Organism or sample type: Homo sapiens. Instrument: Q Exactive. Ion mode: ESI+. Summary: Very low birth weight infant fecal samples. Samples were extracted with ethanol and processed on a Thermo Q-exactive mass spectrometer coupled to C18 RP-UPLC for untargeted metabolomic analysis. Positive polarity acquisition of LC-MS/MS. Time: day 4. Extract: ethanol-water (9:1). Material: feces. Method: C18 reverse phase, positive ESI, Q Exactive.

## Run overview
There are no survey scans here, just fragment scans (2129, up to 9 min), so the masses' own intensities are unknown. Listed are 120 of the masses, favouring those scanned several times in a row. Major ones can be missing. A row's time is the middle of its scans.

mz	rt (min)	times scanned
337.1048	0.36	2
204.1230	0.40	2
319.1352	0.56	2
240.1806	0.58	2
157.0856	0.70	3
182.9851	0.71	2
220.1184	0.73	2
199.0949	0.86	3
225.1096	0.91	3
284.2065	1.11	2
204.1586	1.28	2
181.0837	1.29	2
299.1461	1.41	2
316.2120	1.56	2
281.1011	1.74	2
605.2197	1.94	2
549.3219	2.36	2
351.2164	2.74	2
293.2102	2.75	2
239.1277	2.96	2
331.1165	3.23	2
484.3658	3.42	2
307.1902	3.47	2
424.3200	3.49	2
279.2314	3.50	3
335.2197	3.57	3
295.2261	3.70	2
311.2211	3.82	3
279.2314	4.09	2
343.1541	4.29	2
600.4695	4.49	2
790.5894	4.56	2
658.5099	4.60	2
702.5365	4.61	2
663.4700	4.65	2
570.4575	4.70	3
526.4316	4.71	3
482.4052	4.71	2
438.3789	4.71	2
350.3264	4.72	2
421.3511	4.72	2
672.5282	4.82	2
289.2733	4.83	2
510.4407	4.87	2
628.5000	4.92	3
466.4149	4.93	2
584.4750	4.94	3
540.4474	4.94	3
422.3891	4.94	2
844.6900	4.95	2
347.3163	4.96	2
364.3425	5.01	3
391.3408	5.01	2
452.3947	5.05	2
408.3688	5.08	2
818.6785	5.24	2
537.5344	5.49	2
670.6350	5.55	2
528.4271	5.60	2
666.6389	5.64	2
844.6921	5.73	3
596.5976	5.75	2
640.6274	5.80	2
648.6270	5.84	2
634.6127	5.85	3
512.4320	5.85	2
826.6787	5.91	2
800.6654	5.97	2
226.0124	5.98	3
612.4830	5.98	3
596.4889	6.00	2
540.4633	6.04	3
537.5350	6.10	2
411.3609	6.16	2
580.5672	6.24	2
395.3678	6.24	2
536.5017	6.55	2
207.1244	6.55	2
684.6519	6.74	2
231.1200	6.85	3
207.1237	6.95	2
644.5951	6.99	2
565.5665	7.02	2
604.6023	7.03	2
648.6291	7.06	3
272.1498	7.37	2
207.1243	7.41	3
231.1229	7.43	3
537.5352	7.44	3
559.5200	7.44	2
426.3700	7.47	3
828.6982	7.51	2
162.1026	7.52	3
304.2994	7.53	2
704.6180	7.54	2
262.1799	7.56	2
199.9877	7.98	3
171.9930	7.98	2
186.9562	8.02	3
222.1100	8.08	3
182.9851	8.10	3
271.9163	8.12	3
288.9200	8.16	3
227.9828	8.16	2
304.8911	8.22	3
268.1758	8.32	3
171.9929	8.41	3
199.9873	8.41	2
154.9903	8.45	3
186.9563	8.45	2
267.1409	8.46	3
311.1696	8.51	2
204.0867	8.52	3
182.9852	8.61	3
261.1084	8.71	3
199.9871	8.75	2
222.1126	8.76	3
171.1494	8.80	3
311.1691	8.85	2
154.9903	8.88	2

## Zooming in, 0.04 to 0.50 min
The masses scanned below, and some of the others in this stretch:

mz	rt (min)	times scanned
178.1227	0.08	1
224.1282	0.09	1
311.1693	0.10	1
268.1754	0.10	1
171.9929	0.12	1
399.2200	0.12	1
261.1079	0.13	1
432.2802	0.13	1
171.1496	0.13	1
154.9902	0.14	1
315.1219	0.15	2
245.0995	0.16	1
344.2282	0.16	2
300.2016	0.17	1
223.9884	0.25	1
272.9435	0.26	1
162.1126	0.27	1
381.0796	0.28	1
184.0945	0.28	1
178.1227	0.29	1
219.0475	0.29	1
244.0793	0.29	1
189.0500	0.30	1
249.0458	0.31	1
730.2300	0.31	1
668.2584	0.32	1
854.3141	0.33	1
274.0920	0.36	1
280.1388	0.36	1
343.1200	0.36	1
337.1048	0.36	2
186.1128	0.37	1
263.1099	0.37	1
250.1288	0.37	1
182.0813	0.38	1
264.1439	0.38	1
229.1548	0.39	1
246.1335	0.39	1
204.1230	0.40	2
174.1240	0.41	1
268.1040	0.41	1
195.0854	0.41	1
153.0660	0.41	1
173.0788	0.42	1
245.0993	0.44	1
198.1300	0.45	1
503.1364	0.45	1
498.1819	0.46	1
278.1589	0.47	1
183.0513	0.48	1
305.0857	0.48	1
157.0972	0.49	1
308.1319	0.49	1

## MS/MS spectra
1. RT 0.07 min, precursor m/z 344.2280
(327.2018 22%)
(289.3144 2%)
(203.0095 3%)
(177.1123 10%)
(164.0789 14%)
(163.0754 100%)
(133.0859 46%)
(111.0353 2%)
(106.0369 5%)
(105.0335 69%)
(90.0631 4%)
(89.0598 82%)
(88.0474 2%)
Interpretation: Likely heptaethylene glycol, OCCOCCOCCOCCOCCOCCOCCO (C14H30O8, [M+NH4]+). Likely class: Organooxygen compounds.
Fragment ions: 327.2018 C14H31O8+ (NH3 lost) | 177.1123 C8H17O4+ (piece *CCOCCOCCOCCO) | 163.0754 C10H11O2+ | 133.0859 C6H13O3+ (piece *CCOCCOCCO) | 105.0335 C7H5O+ | 89.0598 C4H9O2+ (piece *CCOCCO)
Candidates for C14H30O8 [M+NH4]+, with the chance of each: heptaethylene glycol, OCCOCCOCCOCCOCCOCCOCCO: 0.89 | not listed: 0.11

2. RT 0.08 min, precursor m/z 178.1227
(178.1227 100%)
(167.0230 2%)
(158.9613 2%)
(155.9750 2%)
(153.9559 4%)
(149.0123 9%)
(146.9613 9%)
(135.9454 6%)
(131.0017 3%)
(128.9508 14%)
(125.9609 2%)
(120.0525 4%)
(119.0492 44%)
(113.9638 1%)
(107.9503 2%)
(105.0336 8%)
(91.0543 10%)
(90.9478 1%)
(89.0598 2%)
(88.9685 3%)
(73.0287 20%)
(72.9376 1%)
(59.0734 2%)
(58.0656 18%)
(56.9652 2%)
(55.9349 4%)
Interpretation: [M]+ of C11H16NO; a weak lead is trimethyl(phenacyl)azanium, C[N+](C)(C)CC(=O)c1ccccc1 or something close to it.
Fragment ions: 178.1227 C11H16NO+ precursor | 119.0492 C8H7O+ (C3H9N lost) | 105.0336 C7H5O+ (C4H11N lost) | 91.0543 C7H7+ (C4H9NO lost) | 58.0656 C3H8N+
Candidates for C11H16NO [M]+, with the chance of each: trimethyl(phenacyl)azanium, C[N+](C)(C)CC(=O)c1ccccc1: 0.41 | not listed: 0.59

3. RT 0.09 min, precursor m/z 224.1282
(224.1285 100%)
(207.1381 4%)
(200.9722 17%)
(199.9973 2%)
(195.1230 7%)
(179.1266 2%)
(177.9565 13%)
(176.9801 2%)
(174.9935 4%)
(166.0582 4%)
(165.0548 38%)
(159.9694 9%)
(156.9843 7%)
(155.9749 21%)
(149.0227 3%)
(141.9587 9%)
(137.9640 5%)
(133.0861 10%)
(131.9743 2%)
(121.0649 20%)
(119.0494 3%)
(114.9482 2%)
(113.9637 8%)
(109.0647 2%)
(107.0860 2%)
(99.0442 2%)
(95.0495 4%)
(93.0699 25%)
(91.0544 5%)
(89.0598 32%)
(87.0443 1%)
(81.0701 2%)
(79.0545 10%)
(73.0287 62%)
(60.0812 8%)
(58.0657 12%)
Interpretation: The ion is C12H18NO3+.
Fragment ions: 224.1285 C12H18NO3+ precursor | 165.0548 C9H9O3+ (C3H9N lost) | 121.0649 C8H9O+ | 119.0494 C8H7O+ | 95.0495 C6H7O+ | 93.0699 C7H9+ | 91.0544 C7H7+ | 79.0545 C6H7+ | 73.0287 C3H5O2+ | 60.0812 C3H10N+ | 58.0657 C3H8N+

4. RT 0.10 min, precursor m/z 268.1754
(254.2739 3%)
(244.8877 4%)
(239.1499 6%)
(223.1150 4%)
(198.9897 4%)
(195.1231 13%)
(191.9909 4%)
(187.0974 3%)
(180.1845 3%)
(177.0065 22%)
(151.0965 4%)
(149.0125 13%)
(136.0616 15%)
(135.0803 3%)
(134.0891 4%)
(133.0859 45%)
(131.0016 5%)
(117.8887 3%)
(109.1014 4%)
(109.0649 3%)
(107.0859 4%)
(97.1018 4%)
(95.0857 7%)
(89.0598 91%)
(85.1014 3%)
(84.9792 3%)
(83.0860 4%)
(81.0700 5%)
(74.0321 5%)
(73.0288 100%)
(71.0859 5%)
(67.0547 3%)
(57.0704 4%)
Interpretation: The ion is C11H26NO6+.
Fragment ions: 239.1499 C10H23O6+ (CH3N lost) | 195.1231 C8H19O5+ (C3H7NO lost) | 133.0859 C6H13O3+ | 109.1014 C8H13+ | 95.0857 C7H11+ | 89.0598 C4H9O2+ | 81.0700 C6H9+ | 73.0288 C3H5O2+ | 71.0859 C5H11+ | 57.0704 C4H9+
Candidates for C11H22O6 [M+NH4]+, with the chance of each: 3-[2-[2-[2-(2-hydroxyethoxy)ethoxy]ethoxy]ethoxy]propanal, O=CCCOCCOCCOCCOCCO: 0.25 | CCOCCOCCOCCOCCOC=O (in silico): 0.06 | 2-[2-[2-[2-(oxiran-2-ylmethoxy)ethoxy]ethoxy]ethoxy]ethanol, OCCOCCOCCOCCOCC1CO1: 0.03 | not listed: 0.66

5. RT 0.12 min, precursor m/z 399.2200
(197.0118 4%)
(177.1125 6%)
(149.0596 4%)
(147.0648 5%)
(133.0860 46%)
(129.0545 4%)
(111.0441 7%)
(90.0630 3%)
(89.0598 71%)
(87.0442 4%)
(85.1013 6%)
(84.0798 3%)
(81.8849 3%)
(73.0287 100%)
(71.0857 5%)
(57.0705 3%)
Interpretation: Ion C17H35O10+, likely [M+H]+ of C17H34O10; structure open.
Fragment ions: 177.1125 C8H17O4+ | 147.0648 C6H11O4+ | 133.0860 C6H13O3+ | 129.0545 C6H9O3+ | 111.0441 C6H7O2+ | 89.0598 C4H9O2+ | 87.0442 C4H7O2+ | 85.1013 C6H13+ | 73.0287 C3H5O2+ | 71.0857 C5H11+
Candidates for C17H34O10 [M+H]+, with the chance of each: O=COCCOCCOCCOCCOCCOCCOCCOCCO (in silico): 0.17 | O=C(O)CCOCCOCCOCCOCCOCCOCCOCCO: 0.15 | not listed: 0.68

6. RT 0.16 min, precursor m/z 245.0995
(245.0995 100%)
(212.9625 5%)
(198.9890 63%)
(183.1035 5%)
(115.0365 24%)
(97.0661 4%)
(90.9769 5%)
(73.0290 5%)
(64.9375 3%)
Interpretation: Best ion formula, uncertain: C9H18NaO6+. This scan alone may not settle the call.

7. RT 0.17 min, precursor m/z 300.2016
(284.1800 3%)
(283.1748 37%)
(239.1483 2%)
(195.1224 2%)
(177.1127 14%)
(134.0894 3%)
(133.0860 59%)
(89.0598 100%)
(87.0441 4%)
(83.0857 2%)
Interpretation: [M+NH4]+ of C12H26O7: Hexaethylene glycol, OCCOCCOCCOCCOCCOCCO. Likely class: Organooxygen compounds.
Fragment ions: 283.1748 C12H27O7+ (NH3 lost) | 133.0860 C6H13O3+ (piece *CCOCCOCCO) | 89.0598 C4H9O2+ (piece *CCOCCO) | 87.0441 C4H7O2+
Candidates for C12H26O7 [M+NH4]+, with the chance of each: Hexaethylene glycol, OCCOCCOCCOCCOCCOCCO: 0.94 | not listed: 0.06

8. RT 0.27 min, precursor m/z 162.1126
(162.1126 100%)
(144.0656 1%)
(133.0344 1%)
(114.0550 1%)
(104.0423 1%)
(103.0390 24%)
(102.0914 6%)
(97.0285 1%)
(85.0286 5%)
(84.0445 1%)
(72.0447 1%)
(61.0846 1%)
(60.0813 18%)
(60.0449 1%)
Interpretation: The ion is C7H16NO3+.
Fragment ions: 162.1126 C7H16NO3+ precursor | 103.0390 C4H7O3+ (C3H9N lost) | 102.0914 C5H12NO+ (C2H4O2 lost) | 85.0286 C4H5O2+ | 72.0447 C3H6NO+ (C4H10O2 lost) | 60.0813 C3H10N+

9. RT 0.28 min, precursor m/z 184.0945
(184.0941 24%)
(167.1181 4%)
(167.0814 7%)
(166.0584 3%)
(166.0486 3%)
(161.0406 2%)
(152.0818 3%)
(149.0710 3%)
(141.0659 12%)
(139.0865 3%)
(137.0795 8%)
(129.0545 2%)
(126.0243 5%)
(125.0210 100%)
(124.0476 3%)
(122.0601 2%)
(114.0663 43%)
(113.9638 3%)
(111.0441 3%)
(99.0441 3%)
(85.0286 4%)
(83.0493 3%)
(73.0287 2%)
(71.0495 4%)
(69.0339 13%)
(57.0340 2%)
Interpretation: Likely Carnitine, C[N+](C)(C)CC(O)CC(=O)O (C7H15NO3, [M+Na]+). This scan alone may not settle the call.
Fragment ions: 184.0941 C7H15NNaO3+ precursor | 125.0210 C4H6NaO3+ (C3H9N lost) | 69.0339 C4H5O+
Candidates for C7H16NO3 [M+Na]+, with the chance of each: Carnitine, C[N+](C)(C)CC(O)CC(=O)O: 0.72 | not listed: 0.28

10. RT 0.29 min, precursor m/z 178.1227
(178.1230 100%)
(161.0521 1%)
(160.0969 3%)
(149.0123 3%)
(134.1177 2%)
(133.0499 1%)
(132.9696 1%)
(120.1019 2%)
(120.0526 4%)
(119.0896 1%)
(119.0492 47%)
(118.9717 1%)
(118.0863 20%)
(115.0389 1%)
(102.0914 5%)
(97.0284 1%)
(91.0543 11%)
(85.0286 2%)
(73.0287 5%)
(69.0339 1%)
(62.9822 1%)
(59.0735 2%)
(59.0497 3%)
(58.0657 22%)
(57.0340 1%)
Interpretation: Likely trimethyl(phenacyl)azanium, C[N+](C)(C)CC(=O)c1ccccc1 (C11H16NO, [M]+).
Fragment ions: 178.1230 C11H16NO+ precursor | 119.0492 C8H7O+ (piece *CC(=O)c1ccccc1) | 102.0914 C5H12NO+ (C6H4 lost) | 91.0543 C7H7+ (C4H9NO lost) | 59.0497 C3H7O+ | 58.0657 C3H8N+ dimethyliminium
Candidates for C11H16NO [M]+, with the chance of each: trimethyl(phenacyl)azanium, C[N+](C)(C)CC(=O)c1ccccc1: 0.72 | not listed: 0.28

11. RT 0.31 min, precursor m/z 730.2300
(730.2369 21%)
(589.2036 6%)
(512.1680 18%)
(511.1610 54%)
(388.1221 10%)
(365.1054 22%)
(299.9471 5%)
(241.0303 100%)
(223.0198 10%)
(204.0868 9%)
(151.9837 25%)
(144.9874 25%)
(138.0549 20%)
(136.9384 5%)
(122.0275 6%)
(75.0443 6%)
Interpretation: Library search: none. Formula candidates: C30H40N3O18+, score 0.18. Low-mass fragments fit 75.0443 C3H7O2+.

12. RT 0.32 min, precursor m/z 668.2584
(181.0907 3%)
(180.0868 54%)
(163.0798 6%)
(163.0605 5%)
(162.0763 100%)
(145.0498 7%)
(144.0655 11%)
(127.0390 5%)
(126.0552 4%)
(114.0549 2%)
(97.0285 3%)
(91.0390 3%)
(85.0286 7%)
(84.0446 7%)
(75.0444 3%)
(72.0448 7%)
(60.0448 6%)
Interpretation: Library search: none. Formula candidates: C24H46NO20+, score 0.46. Low-mass fragments fit 144.0655 C6H10NO3+, 85.0286 C4H5O2+, 84.0446 C4H6NO+, 72.0448 C3H6NO+, 60.0448 C2H6NO+.

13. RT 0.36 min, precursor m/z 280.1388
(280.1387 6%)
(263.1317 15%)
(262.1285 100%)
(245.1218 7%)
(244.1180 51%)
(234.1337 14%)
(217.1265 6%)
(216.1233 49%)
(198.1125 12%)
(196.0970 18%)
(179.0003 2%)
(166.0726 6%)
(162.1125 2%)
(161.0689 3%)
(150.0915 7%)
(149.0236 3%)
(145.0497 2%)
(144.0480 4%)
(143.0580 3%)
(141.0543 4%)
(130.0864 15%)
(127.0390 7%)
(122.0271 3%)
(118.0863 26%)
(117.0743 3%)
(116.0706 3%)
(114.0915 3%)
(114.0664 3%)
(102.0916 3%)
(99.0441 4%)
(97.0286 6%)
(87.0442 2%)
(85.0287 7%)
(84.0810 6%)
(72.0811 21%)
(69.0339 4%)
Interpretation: Ion C11H22NO7+, likely [M+H]+ of C11H21NO7; structure open. Likely class: Carboxylic acids and derivatives.
Fragment ions: 280.1387 C11H22NO7+ precursor | 262.1285 C11H20NO6+ (H2O lost) | 244.1180 C11H18NO5+ (2 H2O lost) | 234.1337 C10H20NO5+ (CH2O2 lost) | 216.1233 C10H18NO4+ (CH2O2 + H2O lost) | 198.1125 C10H16NO3+ | 196.0970 C10H14NO3+ | 150.0915 C9H12NO+ | 141.0543 C7H9O3+ | 130.0864 C6H12NO2+ | 127.0390 C6H7O3+ | 118.0863 C5H12NO2+ | 99.0441 C5H7O2+ | 97.0286 C5H5O2+ | 85.0287 C4H5O2+ | 84.0810 C5H10N+ | 72.0811 C4H10N+
Candidates for C11H21NO7 [M+H]+, with the chance of each: N-(1-Deoxy-1-fructosyl)valine, CC(C)C(NCC1(O)OC(CO)C(O)C1O)C(=O)O: 0.16 | CC(C)C(NCC(=O)C(O)C(O)C(O)CO)C(=O)O: 0.08 | N-(1-deoxy-fructopyranos-1-yl)-valine betaine, CC(C)C(NCC1(O)OCC(O)C(O)C1O)C(=O)O: 0.07 | not listed: 0.69

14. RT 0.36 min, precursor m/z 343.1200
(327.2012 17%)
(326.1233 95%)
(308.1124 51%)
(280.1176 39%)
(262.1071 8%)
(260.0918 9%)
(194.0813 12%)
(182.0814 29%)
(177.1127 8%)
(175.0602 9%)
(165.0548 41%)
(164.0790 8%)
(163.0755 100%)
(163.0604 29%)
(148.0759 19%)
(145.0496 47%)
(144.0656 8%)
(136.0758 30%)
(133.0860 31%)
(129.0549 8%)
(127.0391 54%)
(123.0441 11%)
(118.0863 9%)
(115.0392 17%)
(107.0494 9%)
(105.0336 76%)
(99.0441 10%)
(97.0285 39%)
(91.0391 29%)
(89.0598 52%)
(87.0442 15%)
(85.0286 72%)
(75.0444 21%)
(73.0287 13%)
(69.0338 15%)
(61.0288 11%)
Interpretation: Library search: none. No formula scored well. Low-mass fragments fit 118.0863 C5H12NO2+, 115.0392 C5H7O3+, 91.0391 C3H7O3+, 89.0598 C4H9O2+, 87.0442 C4H7O2+, 85.0286 C4H5O2+, 75.0444 C3H7O2+, 73.0287 C3H5O2+, 61.0288 C2H5O2+.

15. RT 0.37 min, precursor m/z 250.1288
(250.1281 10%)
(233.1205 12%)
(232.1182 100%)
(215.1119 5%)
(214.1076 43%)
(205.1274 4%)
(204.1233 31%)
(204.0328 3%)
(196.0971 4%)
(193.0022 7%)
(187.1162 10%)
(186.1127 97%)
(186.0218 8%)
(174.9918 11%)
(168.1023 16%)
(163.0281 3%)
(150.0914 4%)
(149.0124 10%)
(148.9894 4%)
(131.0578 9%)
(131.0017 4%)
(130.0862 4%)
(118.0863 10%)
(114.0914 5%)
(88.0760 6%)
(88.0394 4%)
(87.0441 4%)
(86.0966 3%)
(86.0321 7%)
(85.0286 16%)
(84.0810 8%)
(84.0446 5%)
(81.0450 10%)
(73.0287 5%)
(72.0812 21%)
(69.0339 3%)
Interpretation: Ion C10H20NO6+, likely [M+H]+ of C10H19NO6; structure open. Likely class: Carboxylic acids and derivatives.
Fragment ions: 250.1281 C10H20NO6+ precursor | 232.1182 C10H18NO5+ (H2O lost) | 214.1076 C10H16NO4+ (2 H2O lost) | 204.1233 C9H18NO4+ (CH2O2 lost) | 186.1127 C9H16NO3+ (CH2O2 + H2O lost) | 168.1023 C9H14NO2+ | 150.0914 C9H12NO+ | 130.0862 C6H12NO2+ | 118.0863 C5H12NO2+ | 114.0914 C6H12NO+ | 88.0760 C4H10NO+ | 88.0394 C3H6NO2+ | 87.0441 C4H7O2+ | 85.0286 C4H5O2+ | 84.0810 C5H10N+ | 84.0446 C4H6NO+ | 73.0287 C3H5O2+ | 72.0812 C4H10N+
Candidates for C10H19NO6 [M+H]+, with the chance of each: CC(C)C(NCC1(O)OCC(O)C1O)C(=O)O (in silico): 0.14 | CC(C)C(NCC(=O)C(O)C(O)CO)C(=O)O: 0.13 | O=C(O)CCCCNCC1(O)OCC(O)C1O: 0.04 | not listed: 0.69

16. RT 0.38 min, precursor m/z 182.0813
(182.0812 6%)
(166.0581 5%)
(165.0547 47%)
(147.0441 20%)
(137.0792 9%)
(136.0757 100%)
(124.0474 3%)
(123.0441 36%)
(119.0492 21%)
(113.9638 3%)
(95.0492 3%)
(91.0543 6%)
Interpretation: C9H11NO3, seen as [M+H]+. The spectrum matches Tyrosine, NC(Cc1ccc(O)cc1)C(=O)O (MSI level 2).
Fragment ions: 182.0812 C9H12NO3+ precursor | 165.0547 C9H9O3+ (NH3 lost) | 147.0441 C9H7O2+ (H2O + NH3 lost) | 136.0757 C8H10NO+ (CH2O2 lost) | 123.0441 C7H7O2+ (C2H5NO lost) | 119.0492 C8H7O+ (CH5NO2 lost) | 95.0492 C6H7O+ (C3H5NO2 lost) | 91.0543 C7H7+ (C2H5NO3 lost)

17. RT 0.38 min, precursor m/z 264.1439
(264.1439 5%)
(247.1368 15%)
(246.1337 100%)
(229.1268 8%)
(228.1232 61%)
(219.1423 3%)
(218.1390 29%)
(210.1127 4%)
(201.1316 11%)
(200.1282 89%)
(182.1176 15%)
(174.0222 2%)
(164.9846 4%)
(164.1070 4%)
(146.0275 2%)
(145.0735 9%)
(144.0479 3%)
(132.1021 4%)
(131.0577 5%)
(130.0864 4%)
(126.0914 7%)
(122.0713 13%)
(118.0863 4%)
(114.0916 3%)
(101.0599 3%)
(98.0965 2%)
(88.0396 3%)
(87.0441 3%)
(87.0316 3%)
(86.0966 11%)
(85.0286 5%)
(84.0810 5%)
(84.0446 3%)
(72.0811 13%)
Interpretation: Ion C11H22NO6+, likely [M+H]+ of C11H21NO6; structure open. Likely class: Carboxylic acids and derivatives.
Fragment ions: 264.1439 C11H22NO6+ precursor | 246.1337 C11H20NO5+ (H2O lost) | 228.1232 C11H18NO4+ (2 H2O lost) | 218.1390 C10H20NO4+ (CH2O2 lost) | 210.1127 C11H16NO3+ (3 H2O lost) | 200.1282 C10H18NO3+ (CH2O2 + H2O lost) | 182.1176 C10H16NO2+ | 164.1070 C10H14NO+ | 130.0864 C6H12NO2+ | 126.0914 C7H12NO+ | 86.0966 C5H12N+ | 85.0286 C4H5O2+ | 84.0810 C5H10N+ | 72.0811 C4H10N+
Candidates for C11H21NO6 [M+H]+, with the chance of each: CC(C)CC(NCC(=O)C(O)C(O)CO)C(=O)O: 0.19 | CC(C)CC(NCC1(O)OCC(O)C1O)C(=O)O (in silico): 0.11 | CCC(C)C(NCC(=O)C(O)C(O)CO)C(=O)O: 0.04 | not listed: 0.66

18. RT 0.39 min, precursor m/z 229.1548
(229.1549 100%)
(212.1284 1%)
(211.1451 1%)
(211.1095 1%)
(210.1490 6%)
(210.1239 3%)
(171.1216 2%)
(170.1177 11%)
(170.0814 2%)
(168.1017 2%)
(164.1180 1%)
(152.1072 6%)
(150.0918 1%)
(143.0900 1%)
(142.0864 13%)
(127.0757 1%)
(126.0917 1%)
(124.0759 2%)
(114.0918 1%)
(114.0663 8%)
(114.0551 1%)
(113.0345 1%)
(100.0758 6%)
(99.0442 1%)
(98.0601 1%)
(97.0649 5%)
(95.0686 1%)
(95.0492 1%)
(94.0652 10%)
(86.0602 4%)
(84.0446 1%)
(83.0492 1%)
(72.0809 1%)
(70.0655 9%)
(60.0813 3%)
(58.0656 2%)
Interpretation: Ion C11H21N2O3+, likely [M+H]+ of C11H20N2O3; structure open.
Fragment ions: 229.1549 C11H21N2O3+ precursor | 212.1284 C11H18NO3+ (NH3 lost) | 211.1451 C11H19N2O2+ (H2O lost) | 170.1177 C9H16NO2+ (C2H5NO lost) | 170.0814 C8H12NO3+ (C3H9N lost) | 168.1017 C9H14NO2+ (C2H7NO lost) | 152.1072 C9H14NO+ (C2H7NO2 lost) | 150.0918 C9H12NO+ | 142.0864 C7H12NO2+ (C4H9NO lost) | 127.0757 C7H11O2+ | 126.0917 C7H12NO+ | 124.0759 C7H10NO+ | 114.0918 C6H12NO+ | 114.0551 C5H8NO2+ | 113.0345 C4H5N2O2+ | 100.0758 C5H10NO+ | 99.0442 C5H7O2+ | 98.0601 C5H8NO+ | 97.0649 C6H9O+ | 95.0492 C6H7O+ | 94.0652 C6H8N+ | 86.0602 C4H8NO+ | 84.0446 C4H6NO+ | 83.0492 C5H7O+ | 72.0809 C4H10N+ | 70.0655 C4H8N+ | 60.0813 C3H10N+ | 58.0656 C3H8N+

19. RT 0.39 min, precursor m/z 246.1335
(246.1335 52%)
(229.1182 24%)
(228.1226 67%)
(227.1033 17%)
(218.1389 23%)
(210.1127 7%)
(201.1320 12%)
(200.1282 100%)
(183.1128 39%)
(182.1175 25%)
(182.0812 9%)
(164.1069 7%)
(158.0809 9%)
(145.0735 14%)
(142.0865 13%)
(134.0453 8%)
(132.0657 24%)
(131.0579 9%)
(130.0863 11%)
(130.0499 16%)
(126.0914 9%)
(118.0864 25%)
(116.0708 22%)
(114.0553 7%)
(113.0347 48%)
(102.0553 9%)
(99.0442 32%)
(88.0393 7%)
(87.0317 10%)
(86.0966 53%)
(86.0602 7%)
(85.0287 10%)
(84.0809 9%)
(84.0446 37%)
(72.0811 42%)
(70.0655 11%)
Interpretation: Elutes with scan 17, and the two masses fit one molecule, C11H21NO6, as [M+H]+ there and [M+H-H2O]+ here. So this ion is probably C11H20NO5+.
Fragment ions: 246.1335 C11H20NO5+ precursor | 228.1226 C11H18NO4+ (H2O lost) | 218.1389 C10H20NO4+ (CO lost) | 210.1127 C11H16NO3+ (2 H2O lost) | 200.1282 C10H18NO3+ (CH2O2 lost) | 182.1175 C10H16NO2+ (CH2O2 + H2O lost) | 182.0812 C9H12NO3+ | 164.1069 C10H14NO+ | 158.0809 C7H12NO3+ (C4H8O2 lost) | 142.0865 C7H12NO2+ | 134.0453 C4H8NO4+ | 132.0657 C5H10NO3+ | 130.0863 C6H12NO2+ | 130.0499 C5H8NO3+ | 126.0914 C7H12NO+ | 118.0864 C5H12NO2+ | 116.0708 C5H10NO2+ | 114.0553 C5H8NO2+ | 102.0553 C4H8NO2+ | 99.0442 C5H7O2+ | 88.0393 C3H6NO2+ | 86.0966 C5H12N+ | 86.0602 C4H8NO+ | 85.0287 C4H5O2+ | 84.0809 C5H10N+ | 84.0446 C4H6NO+ | 72.0811 C4H10N+ | 70.0655 C4H8N+

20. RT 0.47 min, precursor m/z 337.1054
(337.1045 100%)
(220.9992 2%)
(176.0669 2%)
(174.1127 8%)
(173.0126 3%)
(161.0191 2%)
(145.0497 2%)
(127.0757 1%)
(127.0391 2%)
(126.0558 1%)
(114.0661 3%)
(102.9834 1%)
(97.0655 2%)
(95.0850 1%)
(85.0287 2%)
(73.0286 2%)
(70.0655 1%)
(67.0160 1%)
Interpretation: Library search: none. No formula scored well. Low-mass fragments fit 126.0558 C6H8NO2+, 97.0655 C6H9O+, 95.0850 C7H11+, 85.0287 C4H5O2+, 73.0286 C3H5O2+, 70.0655 C4H8N+.

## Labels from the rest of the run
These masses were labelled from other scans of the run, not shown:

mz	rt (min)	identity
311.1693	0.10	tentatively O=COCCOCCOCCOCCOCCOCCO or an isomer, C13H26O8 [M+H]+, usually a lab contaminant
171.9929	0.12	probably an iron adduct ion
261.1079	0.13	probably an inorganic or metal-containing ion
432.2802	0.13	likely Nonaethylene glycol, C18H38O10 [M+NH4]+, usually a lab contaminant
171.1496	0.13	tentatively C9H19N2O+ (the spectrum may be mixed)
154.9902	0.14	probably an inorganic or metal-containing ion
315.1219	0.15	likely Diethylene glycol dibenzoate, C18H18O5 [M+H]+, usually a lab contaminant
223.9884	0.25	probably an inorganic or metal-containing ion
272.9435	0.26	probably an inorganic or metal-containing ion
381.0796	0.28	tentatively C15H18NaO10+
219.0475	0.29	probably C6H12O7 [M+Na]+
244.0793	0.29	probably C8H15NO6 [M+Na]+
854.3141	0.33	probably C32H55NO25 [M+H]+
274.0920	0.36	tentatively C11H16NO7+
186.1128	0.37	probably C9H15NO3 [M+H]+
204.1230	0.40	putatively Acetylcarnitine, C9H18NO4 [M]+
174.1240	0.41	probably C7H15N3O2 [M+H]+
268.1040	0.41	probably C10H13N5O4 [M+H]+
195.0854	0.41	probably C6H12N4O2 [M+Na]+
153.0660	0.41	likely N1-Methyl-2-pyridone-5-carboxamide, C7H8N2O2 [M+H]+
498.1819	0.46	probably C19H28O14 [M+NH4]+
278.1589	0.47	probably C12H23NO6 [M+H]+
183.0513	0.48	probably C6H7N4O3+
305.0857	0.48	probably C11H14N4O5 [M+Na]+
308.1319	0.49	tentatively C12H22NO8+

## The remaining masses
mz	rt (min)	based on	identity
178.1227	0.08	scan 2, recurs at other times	tentatively trimethyl(phenacyl)azanium or an isomer, C11H16NO [M]+ (perhaps background, or a peak's tail)
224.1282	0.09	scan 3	C12H18NO3+
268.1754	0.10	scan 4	C11H26NO6+
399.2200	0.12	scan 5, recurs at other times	probably C17H34O10 [M+H]+ (perhaps background, or a peak's tail)
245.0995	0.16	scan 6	tentatively C9H18NaO6+
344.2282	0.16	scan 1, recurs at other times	likely heptaethylene glycol, C14H30O8 [M+NH4]+, usually a lab contaminant (perhaps background, or a peak's tail)
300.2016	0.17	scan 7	Hexaethylene glycol, C12H26O7 [M+NH4]+, usually a lab contaminant
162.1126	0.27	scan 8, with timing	probably [M+H]+ of the molecule that gives 184.0945 (likely Carnitine)
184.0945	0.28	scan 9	likely Carnitine, C7H15NO3 [M+Na]+
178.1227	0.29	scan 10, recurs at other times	likely trimethyl(phenacyl)azanium, C11H16NO [M]+ (perhaps background, or a peak's tail)
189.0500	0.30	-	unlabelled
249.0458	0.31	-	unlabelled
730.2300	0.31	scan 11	unlabelled
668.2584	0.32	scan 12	unlabelled
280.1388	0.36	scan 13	probably C11H21NO7 [M+H]+
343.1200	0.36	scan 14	unlabelled
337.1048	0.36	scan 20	unlabelled
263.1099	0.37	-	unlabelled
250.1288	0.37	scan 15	probably C10H19NO6 [M+H]+
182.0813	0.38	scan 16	putatively Tyrosine, C9H11NO3 [M+H]+
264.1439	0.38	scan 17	probably C11H21NO6 [M+H]+
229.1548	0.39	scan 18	probably C11H20N2O3 [M+H]+
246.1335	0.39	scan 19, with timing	probably [M+H-H2O]+ of the molecule that gives 264.1439 (C11H21NO6)
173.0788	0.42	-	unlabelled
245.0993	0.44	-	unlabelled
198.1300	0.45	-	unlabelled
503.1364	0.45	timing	probably [M+Na]+ of the molecule that gives 498.1819 (C19H28O14)
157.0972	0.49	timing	probably [M+H-NH3]+ of the molecule that gives 174.1240 (C7H15N3O2)

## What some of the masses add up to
- At 0.28 min, 2 masses probably come from one molecule, likely Carnitine (C7H15NO3): 184.0945 [M+Na]+ and 162.1126 [M+H]+.
- At 0.38 min, 2 masses probably come from one molecule, C11H21NO6: 264.1439 [M+H]+ and 246.1335 [M+H-H2O]+.
- At 0.41 min, 2 masses probably come from one molecule, C7H15N3O2: 174.1240 [M+H]+ and 157.0972 [M+H-NH3]+.
- At 0.46 min, 2 masses probably come from one molecule, C19H28O14: 498.1819 [M+NH4]+ and 503.1364 [M+Na]+.